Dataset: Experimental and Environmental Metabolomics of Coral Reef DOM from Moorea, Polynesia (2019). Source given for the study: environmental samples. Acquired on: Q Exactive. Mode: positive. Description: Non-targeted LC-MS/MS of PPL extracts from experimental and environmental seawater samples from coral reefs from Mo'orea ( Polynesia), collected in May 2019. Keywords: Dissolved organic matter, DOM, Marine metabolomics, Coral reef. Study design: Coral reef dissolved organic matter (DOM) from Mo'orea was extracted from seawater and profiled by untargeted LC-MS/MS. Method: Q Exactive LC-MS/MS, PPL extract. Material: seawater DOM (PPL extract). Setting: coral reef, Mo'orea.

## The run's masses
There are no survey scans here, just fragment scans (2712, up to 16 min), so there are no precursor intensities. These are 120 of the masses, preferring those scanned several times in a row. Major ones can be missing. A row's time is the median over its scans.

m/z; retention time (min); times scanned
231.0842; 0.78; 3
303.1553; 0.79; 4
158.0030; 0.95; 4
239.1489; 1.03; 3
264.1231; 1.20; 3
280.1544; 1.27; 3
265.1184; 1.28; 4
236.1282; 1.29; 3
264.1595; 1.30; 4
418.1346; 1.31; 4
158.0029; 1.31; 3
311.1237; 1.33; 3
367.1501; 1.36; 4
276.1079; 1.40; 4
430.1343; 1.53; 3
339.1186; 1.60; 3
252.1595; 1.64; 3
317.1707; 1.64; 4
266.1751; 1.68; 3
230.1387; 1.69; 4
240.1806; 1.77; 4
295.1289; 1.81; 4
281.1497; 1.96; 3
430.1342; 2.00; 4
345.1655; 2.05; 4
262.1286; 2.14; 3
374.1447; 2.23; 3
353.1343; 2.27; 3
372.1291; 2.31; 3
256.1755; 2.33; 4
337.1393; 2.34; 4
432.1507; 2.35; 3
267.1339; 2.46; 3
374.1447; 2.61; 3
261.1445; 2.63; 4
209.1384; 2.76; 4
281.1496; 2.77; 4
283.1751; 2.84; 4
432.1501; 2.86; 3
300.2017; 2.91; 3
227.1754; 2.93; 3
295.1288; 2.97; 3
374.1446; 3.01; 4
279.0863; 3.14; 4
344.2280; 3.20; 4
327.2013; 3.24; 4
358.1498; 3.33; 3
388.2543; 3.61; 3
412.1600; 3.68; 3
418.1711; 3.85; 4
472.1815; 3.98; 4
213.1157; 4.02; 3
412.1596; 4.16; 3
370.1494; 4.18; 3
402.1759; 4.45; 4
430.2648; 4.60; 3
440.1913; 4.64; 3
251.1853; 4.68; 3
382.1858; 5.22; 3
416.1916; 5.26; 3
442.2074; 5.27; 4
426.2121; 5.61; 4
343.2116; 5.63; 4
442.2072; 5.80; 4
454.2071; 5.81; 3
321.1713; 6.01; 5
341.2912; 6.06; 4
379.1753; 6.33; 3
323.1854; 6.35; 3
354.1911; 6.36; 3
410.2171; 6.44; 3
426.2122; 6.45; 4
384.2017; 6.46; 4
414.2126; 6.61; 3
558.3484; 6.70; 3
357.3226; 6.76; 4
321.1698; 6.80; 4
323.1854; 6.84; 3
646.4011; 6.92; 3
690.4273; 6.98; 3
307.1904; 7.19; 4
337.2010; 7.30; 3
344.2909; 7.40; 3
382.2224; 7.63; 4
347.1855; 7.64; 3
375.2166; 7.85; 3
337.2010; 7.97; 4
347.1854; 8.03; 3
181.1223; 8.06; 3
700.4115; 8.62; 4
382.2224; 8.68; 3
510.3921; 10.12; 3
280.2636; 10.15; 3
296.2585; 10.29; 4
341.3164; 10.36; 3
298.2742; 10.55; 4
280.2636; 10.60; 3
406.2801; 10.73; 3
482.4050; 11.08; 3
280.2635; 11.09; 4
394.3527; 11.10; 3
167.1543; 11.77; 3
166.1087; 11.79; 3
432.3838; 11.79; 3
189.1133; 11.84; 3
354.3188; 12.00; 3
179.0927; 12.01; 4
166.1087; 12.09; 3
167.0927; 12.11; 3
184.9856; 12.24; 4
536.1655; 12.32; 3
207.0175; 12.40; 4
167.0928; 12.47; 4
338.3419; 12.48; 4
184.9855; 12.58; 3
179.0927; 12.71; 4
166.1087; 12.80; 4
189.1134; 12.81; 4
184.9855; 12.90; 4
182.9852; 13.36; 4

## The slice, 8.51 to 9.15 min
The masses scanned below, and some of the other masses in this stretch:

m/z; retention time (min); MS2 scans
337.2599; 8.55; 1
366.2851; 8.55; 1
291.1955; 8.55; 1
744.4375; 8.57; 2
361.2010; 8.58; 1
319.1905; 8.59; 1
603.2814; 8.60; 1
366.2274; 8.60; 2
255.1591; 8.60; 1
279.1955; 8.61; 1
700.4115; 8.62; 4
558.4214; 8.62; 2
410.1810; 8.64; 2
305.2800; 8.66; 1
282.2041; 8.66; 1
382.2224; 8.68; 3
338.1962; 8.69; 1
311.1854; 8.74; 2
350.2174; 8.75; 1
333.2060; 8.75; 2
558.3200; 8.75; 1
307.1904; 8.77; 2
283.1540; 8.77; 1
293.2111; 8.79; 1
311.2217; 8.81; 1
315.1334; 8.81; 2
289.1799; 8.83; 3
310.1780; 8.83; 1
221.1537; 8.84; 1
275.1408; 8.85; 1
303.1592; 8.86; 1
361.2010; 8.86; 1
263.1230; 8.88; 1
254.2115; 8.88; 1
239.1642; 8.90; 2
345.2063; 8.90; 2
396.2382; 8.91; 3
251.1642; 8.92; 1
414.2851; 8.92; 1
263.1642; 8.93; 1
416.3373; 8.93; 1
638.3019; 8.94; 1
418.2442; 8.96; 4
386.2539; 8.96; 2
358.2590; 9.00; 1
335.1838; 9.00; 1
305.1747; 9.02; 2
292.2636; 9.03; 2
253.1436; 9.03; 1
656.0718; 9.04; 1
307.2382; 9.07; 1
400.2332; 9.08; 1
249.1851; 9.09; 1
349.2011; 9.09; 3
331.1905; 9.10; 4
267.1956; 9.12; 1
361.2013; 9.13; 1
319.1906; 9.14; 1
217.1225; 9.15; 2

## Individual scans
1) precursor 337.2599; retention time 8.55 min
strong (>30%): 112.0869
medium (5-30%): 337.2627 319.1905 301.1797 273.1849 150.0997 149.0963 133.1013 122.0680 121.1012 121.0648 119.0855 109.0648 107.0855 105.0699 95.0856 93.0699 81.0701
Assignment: Small ions: 133.1013 C10H13+, 121.1012 C9H13+, 121.0648 C8H9O+, 119.0855 C9H11+, 112.0869 C5H10N3+, 109.0648 C7H9O+, 107.0855 C8H11+, 105.0699 C8H9+, 95.0856 C7H11+, 93.0699 C7H9+, 81.0701 C6H9+. Tentative formulas, best first: C18H33N4O2+ 0.26.

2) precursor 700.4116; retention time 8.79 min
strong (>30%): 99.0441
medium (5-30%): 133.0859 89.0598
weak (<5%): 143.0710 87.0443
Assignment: Likely formula C32H58O15 ([M+NH4]+, ion C32H62NO15+).
Fragment ions:
89.0598 C4H9O2+
99.0441 C5H7O2+
133.0859 C6H13O3+

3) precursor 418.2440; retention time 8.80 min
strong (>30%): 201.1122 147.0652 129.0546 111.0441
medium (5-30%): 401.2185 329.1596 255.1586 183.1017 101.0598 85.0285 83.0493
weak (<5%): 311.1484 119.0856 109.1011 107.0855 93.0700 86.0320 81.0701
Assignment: Ion formula C20H36NO8+; adduct and structure open.
Fragment ions:
83.0493 C5H7O+
85.0285 C4H5O2+
101.0598 C5H9O2+
111.0441 C6H7O2+
129.0546 C6H9O3+
147.0652 C6H11O4+
183.1017 C10H15O3+
201.1122 C10H17O4+
255.1586 C14H23O4+
329.1596 C16H25O7+ (C4H11NO lost)

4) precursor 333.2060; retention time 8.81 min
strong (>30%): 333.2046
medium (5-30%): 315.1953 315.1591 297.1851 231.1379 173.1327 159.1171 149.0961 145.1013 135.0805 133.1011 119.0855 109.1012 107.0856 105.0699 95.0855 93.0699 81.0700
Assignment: Level 3: related to the [M+H-H2O]+ ion of 12,15-dihydroxy-7-methyl-8-oxabicyclo[11.3.0]hexadeca-2,10-dien-9-one, CC1CCCC=CC2CC(O)CC2C(O)C=CC(=O)O1, with +C4H6O (+70.0419 Da). Ion formula C20H29O4+. The link is tentative.
Fragment ions:
81.0700 C6H9+
93.0699 C7H9+
95.0855 C7H11+
105.0699 C8H9+
107.0856 C8H11+
109.1012 C8H13+
119.0855 C9H11+
133.1011 C10H13+
135.0805 C9H11O+
145.1013 C11H13+
149.0961 C10H13O+
159.1171 C12H15+
173.1327 C13H17+
297.1851 C20H25O2+ (2 H2O lost)
315.1953 C20H27O3+ (H2O lost)
333.2046 C20H29O4+ (precursor)

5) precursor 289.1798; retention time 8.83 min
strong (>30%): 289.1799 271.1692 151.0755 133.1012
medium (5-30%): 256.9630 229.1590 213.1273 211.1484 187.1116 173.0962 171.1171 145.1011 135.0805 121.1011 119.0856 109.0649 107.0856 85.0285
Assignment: Ion formula C18H25O3+; adduct and structure open.
Fragment ions:
85.0285 C4H5O2+
107.0856 C8H11+
109.0649 C7H9O+
119.0856 C9H11+
121.1011 C9H13+
133.1012 C10H13+
135.0805 C9H11O+
145.1011 C11H13+
151.0755 C9H11O2+
171.1171 C13H15+
173.0962 C12H13O+
187.1116 C13H15O+
211.1484 C16H19+ (C2H6O3 lost)
213.1273 C15H17O+ (C3H8O2 lost)
229.1590 C16H21O+ (C2H4O2 lost)
271.1692 C18H23O2+ (H2O lost)
289.1799 C18H25O3+ (precursor)

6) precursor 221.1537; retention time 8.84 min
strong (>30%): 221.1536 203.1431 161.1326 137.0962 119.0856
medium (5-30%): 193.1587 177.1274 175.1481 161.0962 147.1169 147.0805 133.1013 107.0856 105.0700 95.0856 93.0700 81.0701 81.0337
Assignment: Ion formula C14H21O2+; adduct and structure open.
Fragment ions:
81.0337 C5H5O+
81.0701 C6H9+
93.0700 C7H9+
95.0856 C7H11+
105.0700 C8H9+
107.0856 C8H11+
119.0856 C9H11+
133.1013 C10H13+ (C4H8O2 lost)
137.0962 C9H13O+ (C5H8O lost)
147.0805 C10H11O+ (C4H10O lost)
147.1169 C11H15+ (C3H6O2 lost)
161.0962 C11H13O+ (C3H8O lost)
161.1326 C12H17+ (C2H4O2 lost)
175.1481 C13H19+ (CH2O2 lost)
177.1274 C12H17O+ (C2H4O lost)
193.1587 C13H21O+ (CO lost)
203.1431 C14H19O+ (H2O lost)
221.1536 C14H21O2+ (precursor)

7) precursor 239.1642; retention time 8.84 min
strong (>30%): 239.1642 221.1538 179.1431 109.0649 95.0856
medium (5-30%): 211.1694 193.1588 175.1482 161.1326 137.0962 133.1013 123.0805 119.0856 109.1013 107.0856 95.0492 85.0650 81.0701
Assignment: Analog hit: 5-hydroxyculmorin | CC1(C)C(O)CCC2(C)C3C(O)CC2(C)C(O)C31 | [M+H-H2O]+ | delta +1.9793 | +O -CH2. Ion formula C14H23O3+. The scaffold is a hypothesis.
Fragment ions:
81.0701 C6H9+
85.0650 C5H9O+
95.0492 C6H7O+
95.0856 C7H11+
107.0856 C8H11+
109.0649 C7H9O+
109.1013 C8H13+
119.0856 C9H11+
123.0805 C8H11O+
133.1013 C10H13+
137.0962 C9H13O+
161.1326 C12H17+ (C2H6O3 lost)
175.1482 C13H19+ (CH2O2 + H2O lost)
179.1431 C12H19O+ (C2H4O2 lost)
193.1588 C13H21O+ (CH2O2 lost)
221.1538 C14H21O2+ (H2O lost)
239.1642 C14H23O3+ (precursor)

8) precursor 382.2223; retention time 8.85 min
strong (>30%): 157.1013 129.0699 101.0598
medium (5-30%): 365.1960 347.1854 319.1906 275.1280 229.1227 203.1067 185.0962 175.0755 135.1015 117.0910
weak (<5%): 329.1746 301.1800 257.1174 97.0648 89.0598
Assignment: Likely formula C20H28O6 ([M+NH4]+, ion C20H32NO6+).
Fragment ions:
89.0598 C4H9O2+
101.0598 C5H9O2+
117.0910 C6H13O2+
129.0699 C10H9+
135.1015 C6H15O3+
157.1013 C12H13+
175.0755 C11H11O2+
185.0962 C13H13O+
203.1067 C13H15O2+
301.1800 C19H25O3+
319.1906 C19H27O4+ (CH5NO2 lost)
347.1854 C20H27O5+ (H2O + NH3 lost)
365.1960 C20H29O6+ (NH3 lost)

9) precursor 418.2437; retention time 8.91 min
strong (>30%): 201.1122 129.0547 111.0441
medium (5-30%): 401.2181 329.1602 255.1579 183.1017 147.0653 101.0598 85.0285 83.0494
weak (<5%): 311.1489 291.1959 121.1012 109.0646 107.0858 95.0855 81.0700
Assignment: Ion formula C20H36NO8+; adduct and structure open.
Fragment ions:
81.0700 C6H9+
83.0494 C5H7O+
85.0285 C4H5O2+
101.0598 C5H9O2+
111.0441 C6H7O2+
129.0547 C6H9O3+
147.0653 C6H11O4+
183.1017 C10H15O3+
201.1122 C10H17O4+
291.1959 C18H27O3+
329.1602 C16H25O7+ (C4H11NO lost)
401.2181 C20H33O8+ (NH3 lost)

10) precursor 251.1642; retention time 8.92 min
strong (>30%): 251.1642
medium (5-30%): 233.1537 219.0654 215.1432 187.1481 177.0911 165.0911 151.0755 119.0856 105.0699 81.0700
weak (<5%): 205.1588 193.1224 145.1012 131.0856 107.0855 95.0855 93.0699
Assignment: Ion formula C15H23O3+; adduct and structure open.
Fragment ions:
81.0700 C6H9+
93.0699 C7H9+
95.0855 C7H11+
105.0699 C8H9+
107.0855 C8H11+
119.0856 C9H11+
131.0856 C10H11+
145.1012 C11H13+
151.0755 C9H11O2+
165.0911 C10H13O2+ (C5H10O lost)
177.0911 C11H13O2+ (C4H10O lost)
187.1481 C14H19+ (CH2O2 + H2O lost)
193.1224 C12H17O2+ (C3H6O lost)
205.1588 C14H21O+ (CH2O2 lost)
215.1432 C15H19O+ (2 H2O lost)
233.1537 C15H21O2+ (H2O lost)
251.1642 C15H23O3+ (precursor)

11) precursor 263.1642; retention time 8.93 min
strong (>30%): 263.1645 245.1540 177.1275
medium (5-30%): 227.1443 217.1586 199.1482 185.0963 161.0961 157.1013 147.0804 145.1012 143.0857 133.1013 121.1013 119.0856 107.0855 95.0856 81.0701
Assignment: Ion formula C16H23O3+; adduct and structure open.
Fragment ions:
81.0701 C6H9+
95.0856 C7H11+
107.0855 C8H11+
119.0856 C9H11+
121.1013 C9H13+
133.1013 C10H13+
143.0857 C11H11+
145.1012 C11H13+
147.0804 C10H11O+
157.1013 C12H13+
161.0961 C11H13O+
177.1275 C12H17O+ (C4H6O2 lost)
185.0963 C13H13O+
199.1482 C15H19+ (CH2O2 + H2O lost)
217.1586 C15H21O+ (CH2O2 lost)
245.1540 C16H21O2+ (H2O lost)
263.1645 C16H23O3+ (precursor)

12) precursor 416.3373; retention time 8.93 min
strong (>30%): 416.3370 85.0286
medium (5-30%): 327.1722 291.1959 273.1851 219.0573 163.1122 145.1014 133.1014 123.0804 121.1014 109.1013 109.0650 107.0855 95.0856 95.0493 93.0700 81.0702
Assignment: Ion formula C23H46NO5+; adduct and structure open. A better scan would help confirm this.
Fragment ions:
81.0702 C6H9+
85.0286 C4H5O2+
93.0700 C7H9+
95.0493 C6H7O+
95.0856 C7H11+
107.0855 C8H11+
109.0650 C7H9O+
109.1013 C8H13+
121.1014 C9H13+
123.0804 C8H11O+
133.1014 C10H13+
145.1014 C11H13+
163.1122 C11H15O+
416.3370 C23H46NO5+ (precursor)

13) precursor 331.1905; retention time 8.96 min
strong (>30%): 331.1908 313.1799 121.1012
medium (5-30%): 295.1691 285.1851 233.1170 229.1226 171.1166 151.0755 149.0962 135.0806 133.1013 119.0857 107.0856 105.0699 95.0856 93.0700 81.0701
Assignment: Ion formula C20H27O4+; adduct and structure open.
Fragment ions:
81.0701 C6H9+
93.0700 C7H9+
95.0856 C7H11+
105.0699 C8H9+
107.0856 C8H11+
119.0857 C9H11+
121.1012 C9H13+
133.1013 C10H13+
135.0806 C9H11O+
149.0962 C10H13O+
151.0755 C9H11O2+
171.1166 C13H15+
229.1226 C15H17O2+
233.1170 C14H17O3+ (C6H10O lost)
285.1851 C19H25O2+ (CH2O2 lost)
295.1691 C20H23O2+ (2 H2O lost)
313.1799 C20H25O3+ (H2O lost)
331.1908 C20H27O4+ (precursor)

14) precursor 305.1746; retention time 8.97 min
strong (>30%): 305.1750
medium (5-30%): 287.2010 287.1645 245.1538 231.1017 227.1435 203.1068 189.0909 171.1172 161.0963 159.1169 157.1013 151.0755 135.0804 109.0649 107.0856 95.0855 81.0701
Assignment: Ion formula C18H25O4+; adduct and structure open.
Fragment ions:
81.0701 C6H9+
95.0855 C7H11+
107.0856 C8H11+
109.0649 C7H9O+
135.0804 C9H11O+
151.0755 C9H11O2+
157.1013 C12H13+
159.1169 C12H15+
161.0963 C11H13O+
171.1172 C13H15+
189.0909 C12H13O2+
203.1068 C13H15O2+
227.1435 C16H19O+ (C2H6O3 lost)
231.1017 C14H15O3+ (C4H10O lost)
245.1538 C16H21O2+ (C2H4O2 lost)
287.1645 C18H23O3+ (H2O lost)
305.1750 C18H25O4+ (precursor)

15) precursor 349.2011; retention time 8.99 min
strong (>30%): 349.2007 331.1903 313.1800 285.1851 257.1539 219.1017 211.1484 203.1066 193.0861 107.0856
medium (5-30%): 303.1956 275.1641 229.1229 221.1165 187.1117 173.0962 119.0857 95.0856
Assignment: Likely formula C20H28O5 ([M+H]+, ion C20H29O5+).
Fragment ions:
95.0856 C7H11+
107.0856 C8H11+
119.0857 C9H11+
173.0962 C12H13O+
187.1117 C13H15O+
193.0861 C11H13O3+
203.1066 C13H15O2+
211.1484 C16H19+
219.1017 C13H15O3+
221.1165 C13H17O3+
229.1229 C15H17O2+
257.1539 C17H21O2+ (C3H8O3 lost)
275.1641 C17H23O3+ (C3H6O2 lost)
285.1851 C19H25O2+ (CH2O2 + H2O lost)
303.1956 C19H27O3+ (CH2O2 lost)
313.1800 C20H25O3+ (2 H2O lost)
331.1903 C20H27O4+ (H2O lost)
349.2007 C20H29O5+ (precursor)

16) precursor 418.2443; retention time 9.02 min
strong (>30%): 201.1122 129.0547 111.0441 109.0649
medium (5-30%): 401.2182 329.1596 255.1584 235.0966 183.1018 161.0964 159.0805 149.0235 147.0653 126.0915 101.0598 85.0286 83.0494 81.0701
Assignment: Ion formula C20H36NO8+; adduct and structure open.
Fragment ions:
81.0701 C6H9+
83.0494 C5H7O+
85.0286 C4H5O2+
101.0598 C5H9O2+
109.0649 C7H9O+
111.0441 C6H7O2+
129.0547 C6H9O3+
147.0653 C6H11O4+
149.0235 C8H5O3+
159.0805 C11H11O+
161.0964 C11H13O+
183.1018 C10H15O3+
201.1122 C10H17O4+
255.1584 C14H23O4+
329.1596 C16H25O7+ (C4H11NO lost)
401.2182 C20H33O8+ (NH3 lost)

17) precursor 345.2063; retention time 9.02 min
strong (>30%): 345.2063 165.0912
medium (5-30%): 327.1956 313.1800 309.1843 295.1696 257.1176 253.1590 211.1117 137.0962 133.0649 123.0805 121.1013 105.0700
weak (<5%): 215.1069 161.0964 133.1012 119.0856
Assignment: Ion formula C21H29O4+; adduct and structure open.
Fragment ions:
105.0700 C8H9+
119.0856 C9H11+
121.1013 C9H13+
123.0805 C8H11O+
133.0649 C9H9O+
133.1012 C10H13+
137.0962 C9H13O+
161.0964 C11H13O+
165.0912 C10H13O2+
211.1117 C15H15O+
215.1069 C14H15O2+
253.1590 C18H21O+ (C3H8O3 lost)
257.1176 C16H17O3+ (C5H12O lost)
295.1696 C20H23O2+
309.1843 C21H25O2+ (2 H2O lost)
313.1800 C20H25O3+ (CH4O lost)
327.1956 C21H27O3+ (H2O lost)
345.2063 C21H29O4+ (precursor)

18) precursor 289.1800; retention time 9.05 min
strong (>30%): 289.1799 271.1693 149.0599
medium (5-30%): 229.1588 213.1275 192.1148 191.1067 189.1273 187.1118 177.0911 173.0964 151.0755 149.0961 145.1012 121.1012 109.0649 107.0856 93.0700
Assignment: Ion formula C18H25O3+; adduct and structure open.
Fragment ions:
93.0700 C7H9+
107.0856 C8H11+
109.0649 C7H9O+
121.1012 C9H13+
145.1012 C11H13+
149.0599 C9H9O2+
149.0961 C10H13O+
151.0755 C9H11O2+
173.0964 C12H13O+
177.0911 C11H13O2+
187.1118 C13H15O+
189.1273 C13H17O+
191.1067 C12H15O2+ (C6H10O lost)
213.1275 C15H17O+ (C3H8O2 lost)
229.1588 C16H21O+ (C2H4O2 lost)
271.1693 C18H23O2+ (H2O lost)
289.1799 C18H25O3+ (precursor)

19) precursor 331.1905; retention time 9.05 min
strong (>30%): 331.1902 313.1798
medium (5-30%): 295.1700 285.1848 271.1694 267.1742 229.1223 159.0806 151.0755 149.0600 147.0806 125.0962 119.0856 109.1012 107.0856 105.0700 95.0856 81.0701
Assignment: Ion formula C20H27O4+; adduct and structure open.
Fragment ions:
81.0701 C6H9+
95.0856 C7H11+
105.0700 C8H9+
107.0856 C8H11+
109.1012 C8H13+
119.0856 C9H11+
125.0962 C8H13O+
147.0806 C10H11O+
149.0600 C9H9O2+
151.0755 C9H11O2+
159.0806 C11H11O+
229.1223 C15H17O2+
267.1742 C19H23O+ (CH2O2 + H2O lost)
271.1694 C18H23O2+ (C2H4O2 lost)
285.1848 C19H25O2+ (CH2O2 lost)
295.1700 C20H23O2+ (2 H2O lost)
313.1798 C20H25O3+ (H2O lost)
331.1902 C20H27O4+ (precursor)

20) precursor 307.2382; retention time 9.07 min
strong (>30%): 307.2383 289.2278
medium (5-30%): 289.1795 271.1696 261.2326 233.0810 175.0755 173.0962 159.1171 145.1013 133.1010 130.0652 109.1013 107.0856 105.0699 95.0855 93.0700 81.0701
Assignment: Likely formula C18H30N2O2 ([M+H]+, ion C18H31N2O2+).
Fragment ions:
81.0701 C6H9+
93.0700 C7H9+
95.0855 C7H11+
105.0699 C8H9+
107.0856 C8H11+
109.1013 C8H13+
130.0652 C9H8N+
133.1010 C10H13+
145.1013 C11H13+
159.1171 C12H15+
261.2326 C17H29N2+ (CH2O2 lost)
289.2278 C18H29N2O+ (H2O lost)
307.2383 C18H31N2O2+ (precursor)

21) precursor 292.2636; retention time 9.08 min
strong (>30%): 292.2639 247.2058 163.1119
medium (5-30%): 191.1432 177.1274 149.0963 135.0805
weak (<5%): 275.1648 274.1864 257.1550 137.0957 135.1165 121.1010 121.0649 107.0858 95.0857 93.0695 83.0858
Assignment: Ion formula C19H34NO+; adduct and structure open.
Fragment ions:
135.0805 C9H11O+
149.0963 C10H13O+
163.1119 C11H15O+
177.1274 C12H17O+
191.1432 C13H19O+
247.2058 C17H27O+ (C2H7N lost)
292.2639 C19H34NO+ (precursor)

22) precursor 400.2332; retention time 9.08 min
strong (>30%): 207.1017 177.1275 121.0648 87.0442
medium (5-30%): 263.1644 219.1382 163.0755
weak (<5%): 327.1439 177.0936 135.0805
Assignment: Likely formula C20H30O7 ([M+NH4]+, ion C20H34NO7+).
Fragment ions:
87.0442 C4H7O2+
121.0648 C8H9O+
163.0755 C10H11O2+
177.1275 C12H17O+
207.1017 C12H15O3+
219.1382 C14H19O2+
263.1644 C16H23O3+
Possible structures for C20H30O7 [M+NH4]+ (probability):
Cc1cc(CCC(=O)OCCOCCOCC(=O)O)cc(C(C)(C)C)c1O (in silico) (10%)
not listed (90%)

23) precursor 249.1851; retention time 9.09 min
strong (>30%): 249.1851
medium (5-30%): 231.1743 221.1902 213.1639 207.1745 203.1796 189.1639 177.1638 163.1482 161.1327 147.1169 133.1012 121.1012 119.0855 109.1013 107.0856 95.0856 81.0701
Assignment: Ion formula C16H25O2+; adduct and structure open.
Fragment ions:
81.0701 C6H9+
95.0856 C7H11+
107.0856 C8H11+
109.1013 C8H13+
119.0855 C9H11+
121.1012 C9H13+
133.1012 C10H13+
147.1169 C11H15+
161.1327 C12H17+ (C4H8O2 lost)
163.1482 C12H19+ (C4H6O2 lost)
177.1638 C13H21+ (C3H4O2 lost)
189.1639 C14H21+ (C2H4O2 lost)
203.1796 C15H23+ (CH2O2 lost)
207.1745 C14H23O+ (C2H2O lost)
213.1639 C16H21+ (2 H2O lost)
221.1902 C15H25O+ (CO lost)
231.1743 C16H23O+ (H2O lost)
249.1851 C16H25O2+ (precursor)

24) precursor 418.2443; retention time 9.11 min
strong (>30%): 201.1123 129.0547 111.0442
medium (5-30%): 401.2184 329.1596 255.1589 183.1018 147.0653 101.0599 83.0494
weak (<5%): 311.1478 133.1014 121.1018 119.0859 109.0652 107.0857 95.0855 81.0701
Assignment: Ion formula C20H36NO8+; adduct and structure open.
Fragment ions:
83.0494 C5H7O+
101.0599 C5H9O2+
111.0442 C6H7O2+
129.0547 C6H9O3+
147.0653 C6H11O4+
183.1018 C10H15O3+
201.1123 C10H17O4+
255.1589 C14H23O4+
329.1596 C16H25O7+ (C4H11NO lost)
401.2184 C20H33O8+ (NH3 lost)

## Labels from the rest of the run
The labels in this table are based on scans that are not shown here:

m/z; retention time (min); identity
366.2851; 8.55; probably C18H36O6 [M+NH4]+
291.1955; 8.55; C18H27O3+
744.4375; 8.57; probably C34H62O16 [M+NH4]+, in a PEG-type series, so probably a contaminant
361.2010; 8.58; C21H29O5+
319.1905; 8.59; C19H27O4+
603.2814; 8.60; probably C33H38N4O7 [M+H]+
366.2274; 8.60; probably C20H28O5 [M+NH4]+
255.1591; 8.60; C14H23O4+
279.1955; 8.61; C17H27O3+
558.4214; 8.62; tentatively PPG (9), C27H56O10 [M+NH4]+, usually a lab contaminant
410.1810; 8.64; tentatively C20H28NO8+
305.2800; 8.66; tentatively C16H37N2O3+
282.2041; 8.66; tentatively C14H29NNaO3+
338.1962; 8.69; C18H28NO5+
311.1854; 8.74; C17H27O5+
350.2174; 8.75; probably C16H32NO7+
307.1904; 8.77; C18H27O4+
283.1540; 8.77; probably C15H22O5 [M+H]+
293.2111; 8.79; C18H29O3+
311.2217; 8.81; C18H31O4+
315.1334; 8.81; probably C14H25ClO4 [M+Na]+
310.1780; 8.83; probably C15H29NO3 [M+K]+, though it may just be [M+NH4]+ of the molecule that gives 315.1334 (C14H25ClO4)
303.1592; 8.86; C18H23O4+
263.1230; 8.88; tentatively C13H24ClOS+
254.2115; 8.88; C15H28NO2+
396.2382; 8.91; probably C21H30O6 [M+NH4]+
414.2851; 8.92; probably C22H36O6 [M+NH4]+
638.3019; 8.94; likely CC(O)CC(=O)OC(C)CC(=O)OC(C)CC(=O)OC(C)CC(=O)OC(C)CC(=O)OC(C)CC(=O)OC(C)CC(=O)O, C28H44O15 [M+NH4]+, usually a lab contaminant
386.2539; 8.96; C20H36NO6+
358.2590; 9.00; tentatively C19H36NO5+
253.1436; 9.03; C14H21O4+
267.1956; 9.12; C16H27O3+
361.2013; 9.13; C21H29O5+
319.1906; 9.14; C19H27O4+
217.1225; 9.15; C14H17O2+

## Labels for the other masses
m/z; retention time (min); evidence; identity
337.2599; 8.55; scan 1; no label
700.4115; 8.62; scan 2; probably C32H58O15 [M+NH4]+, in a PEG-type series, so probably a contaminant
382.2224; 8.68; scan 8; probably C20H28O6 [M+NH4]+
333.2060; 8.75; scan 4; C20H29O4+
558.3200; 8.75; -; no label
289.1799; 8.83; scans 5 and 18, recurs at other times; C18H25O3+ (perhaps background, or a peak's tail)
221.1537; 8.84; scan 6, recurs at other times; C14H21O2+ (perhaps background, or a peak's tail)
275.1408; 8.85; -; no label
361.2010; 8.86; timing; probably [M+H-H2O]+ of the molecule that gives 396.2382 (C21H30O6)
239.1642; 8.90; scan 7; C14H23O3+
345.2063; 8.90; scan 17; C21H29O4+
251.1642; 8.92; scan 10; C15H23O3+
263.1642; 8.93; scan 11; C16H23O3+
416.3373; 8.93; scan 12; probably C23H46NO5+
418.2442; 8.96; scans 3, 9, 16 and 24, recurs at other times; C20H36NO8+ (perhaps background, or a peak's tail)
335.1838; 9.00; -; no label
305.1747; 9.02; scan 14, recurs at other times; C18H25O4+ (perhaps background, or a peak's tail)
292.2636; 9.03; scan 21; C19H34NO+
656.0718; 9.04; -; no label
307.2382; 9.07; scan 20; probably C18H30N2O2 [M+H]+
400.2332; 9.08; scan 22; probably C20H30O7 [M+NH4]+
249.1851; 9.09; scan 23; C16H25O2+
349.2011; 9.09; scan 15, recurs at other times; probably C20H28O5 [M+H]+ (perhaps background, or a peak's tail)
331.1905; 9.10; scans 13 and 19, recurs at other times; C20H27O4+ (perhaps background, or a peak's tail)

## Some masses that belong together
- At 8.91 min, 2 masses probably come from one molecule, C21H30O6: 396.2382 [M+NH4]+ and 361.2010 [M+H-H2O]+.